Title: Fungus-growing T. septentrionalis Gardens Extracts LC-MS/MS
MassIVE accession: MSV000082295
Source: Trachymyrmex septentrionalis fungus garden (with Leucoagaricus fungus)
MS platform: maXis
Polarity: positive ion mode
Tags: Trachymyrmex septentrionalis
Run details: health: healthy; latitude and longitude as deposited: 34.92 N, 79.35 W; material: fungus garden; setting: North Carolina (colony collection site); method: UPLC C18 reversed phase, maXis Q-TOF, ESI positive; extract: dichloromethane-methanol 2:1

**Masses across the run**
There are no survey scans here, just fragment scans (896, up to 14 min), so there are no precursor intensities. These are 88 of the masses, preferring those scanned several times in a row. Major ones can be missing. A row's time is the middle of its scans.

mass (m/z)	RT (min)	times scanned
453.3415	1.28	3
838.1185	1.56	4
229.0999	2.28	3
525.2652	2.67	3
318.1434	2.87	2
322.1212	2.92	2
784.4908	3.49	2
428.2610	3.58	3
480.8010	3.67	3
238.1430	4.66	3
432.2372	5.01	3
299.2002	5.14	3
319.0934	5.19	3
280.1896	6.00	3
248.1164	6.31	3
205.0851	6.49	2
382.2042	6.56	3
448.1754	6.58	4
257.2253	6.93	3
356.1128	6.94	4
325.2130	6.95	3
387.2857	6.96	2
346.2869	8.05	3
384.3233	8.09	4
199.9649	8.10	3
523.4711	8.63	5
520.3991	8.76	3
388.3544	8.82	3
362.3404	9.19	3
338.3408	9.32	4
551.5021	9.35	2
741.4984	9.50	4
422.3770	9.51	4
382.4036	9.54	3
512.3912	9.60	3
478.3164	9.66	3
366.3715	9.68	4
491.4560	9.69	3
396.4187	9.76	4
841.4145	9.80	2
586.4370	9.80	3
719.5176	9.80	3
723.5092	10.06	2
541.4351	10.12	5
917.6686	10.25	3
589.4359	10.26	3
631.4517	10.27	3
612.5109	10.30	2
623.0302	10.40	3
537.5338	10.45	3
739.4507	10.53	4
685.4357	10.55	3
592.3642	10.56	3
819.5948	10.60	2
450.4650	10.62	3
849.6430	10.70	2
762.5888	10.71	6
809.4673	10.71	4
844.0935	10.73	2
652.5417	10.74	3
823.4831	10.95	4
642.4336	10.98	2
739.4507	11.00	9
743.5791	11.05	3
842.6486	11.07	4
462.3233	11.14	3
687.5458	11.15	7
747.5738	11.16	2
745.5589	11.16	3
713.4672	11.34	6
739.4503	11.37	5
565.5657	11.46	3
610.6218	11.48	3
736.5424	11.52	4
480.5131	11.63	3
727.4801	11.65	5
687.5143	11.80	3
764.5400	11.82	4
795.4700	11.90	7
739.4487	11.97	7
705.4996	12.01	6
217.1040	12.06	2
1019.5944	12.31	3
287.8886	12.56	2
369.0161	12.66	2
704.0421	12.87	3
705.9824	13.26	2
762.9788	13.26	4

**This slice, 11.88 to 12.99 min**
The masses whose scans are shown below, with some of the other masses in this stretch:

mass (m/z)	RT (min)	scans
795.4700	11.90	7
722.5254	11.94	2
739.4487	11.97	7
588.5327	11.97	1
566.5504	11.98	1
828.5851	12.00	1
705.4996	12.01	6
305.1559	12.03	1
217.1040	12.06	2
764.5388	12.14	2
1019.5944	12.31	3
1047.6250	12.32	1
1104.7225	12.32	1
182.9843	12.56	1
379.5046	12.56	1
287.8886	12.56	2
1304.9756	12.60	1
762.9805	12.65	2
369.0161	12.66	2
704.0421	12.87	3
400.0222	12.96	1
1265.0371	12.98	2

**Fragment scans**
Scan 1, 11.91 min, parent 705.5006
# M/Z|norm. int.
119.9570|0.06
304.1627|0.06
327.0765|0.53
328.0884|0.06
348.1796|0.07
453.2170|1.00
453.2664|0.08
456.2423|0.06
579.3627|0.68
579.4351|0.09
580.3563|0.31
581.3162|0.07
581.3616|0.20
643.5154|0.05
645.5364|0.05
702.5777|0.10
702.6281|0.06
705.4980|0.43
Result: Best ion formula, uncertain: C45H70O4P+. This scan alone may not settle the call.
Ranked candidates for C45H69O4P [M+H]+:
- tris(4-nonylphenyl) phosphate, CCCCCCCCCc1ccc(OP(=O)(Oc2ccc(CCCCCCCCC)cc2)Oc2ccc(CCCCCCCCC)cc2)cc1 0.05
- tris(2-nonylphenyl) phosphate, CCCCCCCCCc1ccccc1OP(=O)(Oc1ccccc1CCCCCCCCC)Oc1ccccc1CCCCCCCCC 0.05
- other 0.90
Peaks:
- 705.4980 = precursor
- 579.3627 = C36H52O4P+
- 453.2170 = C27H34O4P+
- 327.0765 = C18H16O4P+

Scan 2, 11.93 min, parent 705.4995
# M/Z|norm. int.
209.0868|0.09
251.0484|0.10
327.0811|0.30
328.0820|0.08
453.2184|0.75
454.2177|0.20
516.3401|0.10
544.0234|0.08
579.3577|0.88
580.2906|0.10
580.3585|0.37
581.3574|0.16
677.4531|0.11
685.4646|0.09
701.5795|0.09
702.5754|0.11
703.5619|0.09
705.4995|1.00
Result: Best ion formula, uncertain: C45H70O4P+. This scan alone may not settle the call.
Ranked candidates for C45H69O4P [M+H]+:
- tris(4-nonylphenyl) phosphate, CCCCCCCCCc1ccc(OP(=O)(Oc2ccc(CCCCCCCCC)cc2)Oc2ccc(CCCCCCCCC)cc2)cc1 0.05
- tris(2-nonylphenyl) phosphate, CCCCCCCCCc1ccccc1OP(=O)(Oc1ccccc1CCCCCCCCC)Oc1ccccc1CCCCCCCCC 0.05
- other 0.90
Peaks:
- 705.4995 = precursor
- 579.3577 = C36H52O4P+
- 516.3401 = C31H49O4P+•
- 453.2184 = C27H34O4P+

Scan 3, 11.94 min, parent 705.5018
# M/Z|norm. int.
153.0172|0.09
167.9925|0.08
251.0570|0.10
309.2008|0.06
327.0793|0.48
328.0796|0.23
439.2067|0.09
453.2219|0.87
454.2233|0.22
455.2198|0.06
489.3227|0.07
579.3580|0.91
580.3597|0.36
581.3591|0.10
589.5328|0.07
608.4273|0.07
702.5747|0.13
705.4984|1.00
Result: Best ion formula, uncertain: C45H70O4P+.
Ranked candidates for C45H69O4P [M+H]+:
- tris(4-nonylphenyl) phosphate, CCCCCCCCCc1ccc(OP(=O)(Oc2ccc(CCCCCCCCC)cc2)Oc2ccc(CCCCCCCCC)cc2)cc1 0.09
- tris(2-nonylphenyl) phosphate, CCCCCCCCCc1ccccc1OP(=O)(Oc1ccccc1CCCCCCCCC)Oc1ccccc1CCCCCCCCC 0.04
- other 0.87
Peaks:
- 705.4984 = precursor
- 589.5328 = C42H69O+
- 579.3580 = C36H52O4P+
- 453.2219 = C27H34O4P+
- 439.2067 = C26H32O4P+

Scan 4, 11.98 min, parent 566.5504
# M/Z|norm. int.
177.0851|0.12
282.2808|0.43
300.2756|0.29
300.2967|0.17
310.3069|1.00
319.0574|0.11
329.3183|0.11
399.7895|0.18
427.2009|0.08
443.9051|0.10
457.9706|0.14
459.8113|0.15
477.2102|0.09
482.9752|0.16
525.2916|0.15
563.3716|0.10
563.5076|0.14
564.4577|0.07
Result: Best ion formula, uncertain: C36H72NO3+. Some main peaks are unassigned, so the spectrum may be mixed.

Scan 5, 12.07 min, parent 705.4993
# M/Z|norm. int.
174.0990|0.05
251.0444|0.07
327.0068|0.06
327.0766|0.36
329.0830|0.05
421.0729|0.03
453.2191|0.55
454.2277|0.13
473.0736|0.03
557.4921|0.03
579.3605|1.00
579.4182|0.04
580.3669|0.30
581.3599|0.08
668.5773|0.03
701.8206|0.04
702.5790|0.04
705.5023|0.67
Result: Best ion formula, uncertain: C45H70O4P+.
Ranked candidates for C45H69O4P [M+H]+:
- tris(4-nonylphenyl) phosphate, CCCCCCCCCc1ccc(OP(=O)(Oc2ccc(CCCCCCCCC)cc2)Oc2ccc(CCCCCCCCC)cc2)cc1 0.09
- tris(2-nonylphenyl) phosphate, CCCCCCCCCc1ccccc1OP(=O)(Oc1ccccc1CCCCCCCCC)Oc1ccccc1CCCCCCCCC 0.04
- other 0.87
Peaks:
- 705.5023 = precursor
- 580.3669 = C36H53O4P+•
- 579.3605 = C36H52O4P+
- 454.2277 = C27H35O4P+•
- 453.2191 = C27H34O4P+
- 327.0766 = C18H16O4P+

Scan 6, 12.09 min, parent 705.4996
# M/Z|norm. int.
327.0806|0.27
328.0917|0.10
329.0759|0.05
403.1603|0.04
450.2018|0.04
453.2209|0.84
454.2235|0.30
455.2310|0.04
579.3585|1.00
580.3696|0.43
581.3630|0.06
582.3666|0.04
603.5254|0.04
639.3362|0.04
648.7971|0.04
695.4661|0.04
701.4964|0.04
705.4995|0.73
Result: Best ion formula, uncertain: C45H70O4P+.
Ranked candidates for C45H69O4P [M+H]+:
- tris(4-nonylphenyl) phosphate, CCCCCCCCCc1ccc(OP(=O)(Oc2ccc(CCCCCCCCC)cc2)Oc2ccc(CCCCCCCCC)cc2)cc1 0.09
- tris(2-nonylphenyl) phosphate, CCCCCCCCCc1ccccc1OP(=O)(Oc1ccccc1CCCCCCCCC)Oc1ccccc1CCCCCCCCC 0.08
- tris[2-(7-methyloctyl)phenyl] phosphate, CC(C)CCCCCCc1ccccc1OP(=O)(Oc1ccccc1CCCCCCC(C)C)Oc1ccccc1CCCCCCC(C)C 0.04
- other 0.79
Peaks:
- 705.4995 = precursor
- 580.3696 = C36H53O4P+•
- 579.3585 = C36H52O4P+
- 453.2209 = C27H34O4P+

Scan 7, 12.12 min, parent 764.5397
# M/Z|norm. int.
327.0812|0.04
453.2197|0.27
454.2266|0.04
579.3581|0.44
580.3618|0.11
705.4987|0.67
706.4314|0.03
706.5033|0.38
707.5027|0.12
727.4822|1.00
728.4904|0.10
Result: Best ion formula, uncertain: C40H79NO10P+. This scan alone may not settle the call.

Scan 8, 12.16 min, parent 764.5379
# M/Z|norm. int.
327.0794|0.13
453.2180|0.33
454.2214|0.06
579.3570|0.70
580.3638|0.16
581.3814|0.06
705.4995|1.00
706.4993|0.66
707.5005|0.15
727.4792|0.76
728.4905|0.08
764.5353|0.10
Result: Best ion formula, uncertain: C40H79NO10P+. This scan alone may not settle the call.
Peaks:
- 764.5353 = precursor
- 706.4993 = C37H73NO9P+ (C3H6O lost)
- 581.3814 = C29H58O9P+
- 580.3638 = C28H55NO9P+

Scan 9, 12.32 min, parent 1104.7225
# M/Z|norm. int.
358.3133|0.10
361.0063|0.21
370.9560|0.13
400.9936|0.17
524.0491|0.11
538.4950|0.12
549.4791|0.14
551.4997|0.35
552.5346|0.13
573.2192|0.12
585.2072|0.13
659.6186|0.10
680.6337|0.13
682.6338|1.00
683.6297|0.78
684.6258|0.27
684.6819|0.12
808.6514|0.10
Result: Tentatively MIPC-D (C24), CCCCCCCCCCCCCCCCCCCCCC(O)C(O)C(=O)NC(COP(=O)(O)OC1C(O)C(O)C(O)C(O)C1OC1OC(CO)C(O)C(O)C1O)C(O)C(O)CCCCCCCCCCCCCC or a related isomer (C54H106NO19P, [M+H]+). This scan alone may not settle the call.
Ranked candidates for C54H106NO19P [M+H]+:
- MIPC-D (C24), CCCCCCCCCCCCCCCCCCCCCC(O)C(O)C(=O)NC(COP(=O)(O)OC1C(O)C(O)C(O)C(O)C1OC1OC(CO)C(O)C(O)C1O)C(O)C(O)CCCCCCCCCCCCCC 0.15
- other 0.85
Peaks:
- 808.6514 = C44H90NO11+
- 682.6338 = C42H84NO5+
- 659.6186 = C40H83O6+
- 358.3133 = C24H40NO+

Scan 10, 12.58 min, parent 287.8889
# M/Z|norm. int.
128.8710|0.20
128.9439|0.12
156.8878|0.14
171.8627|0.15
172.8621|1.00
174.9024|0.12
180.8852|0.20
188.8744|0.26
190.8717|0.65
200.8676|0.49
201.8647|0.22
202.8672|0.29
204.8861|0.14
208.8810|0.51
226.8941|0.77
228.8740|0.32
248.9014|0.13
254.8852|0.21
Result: Best ion formula, uncertain: C4H5Cl2KNO5S+. This scan alone may not settle the call. Some main peaks are unassigned, so the spectrum may be mixed.

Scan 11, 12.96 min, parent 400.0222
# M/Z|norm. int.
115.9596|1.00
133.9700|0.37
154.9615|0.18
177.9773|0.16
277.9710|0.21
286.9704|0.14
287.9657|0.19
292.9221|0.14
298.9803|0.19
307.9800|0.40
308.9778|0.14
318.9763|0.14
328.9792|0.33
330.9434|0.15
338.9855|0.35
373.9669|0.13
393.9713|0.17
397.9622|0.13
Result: No annotation.

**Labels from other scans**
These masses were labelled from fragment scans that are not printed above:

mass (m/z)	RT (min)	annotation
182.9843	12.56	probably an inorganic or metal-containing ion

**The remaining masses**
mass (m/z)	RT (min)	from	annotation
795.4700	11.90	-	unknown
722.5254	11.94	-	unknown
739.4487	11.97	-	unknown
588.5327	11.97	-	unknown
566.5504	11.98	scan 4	tentatively C36H72NO3+ (the spectrum may be mixed)
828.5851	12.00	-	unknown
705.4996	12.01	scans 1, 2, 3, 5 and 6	tentatively C45H70O4P+
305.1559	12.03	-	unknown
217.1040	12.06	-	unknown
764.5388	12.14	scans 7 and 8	tentatively C40H79NO10P+
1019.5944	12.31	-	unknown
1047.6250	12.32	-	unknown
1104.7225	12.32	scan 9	tentatively MIPC-D (C24) or an isomer, C54H106NO19P [M+H]+
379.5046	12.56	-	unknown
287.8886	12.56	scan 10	tentatively C4H5Cl2KNO5S+ (the spectrum may be mixed)
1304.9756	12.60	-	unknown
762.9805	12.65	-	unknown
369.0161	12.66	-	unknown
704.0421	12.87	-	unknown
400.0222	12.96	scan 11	unknown
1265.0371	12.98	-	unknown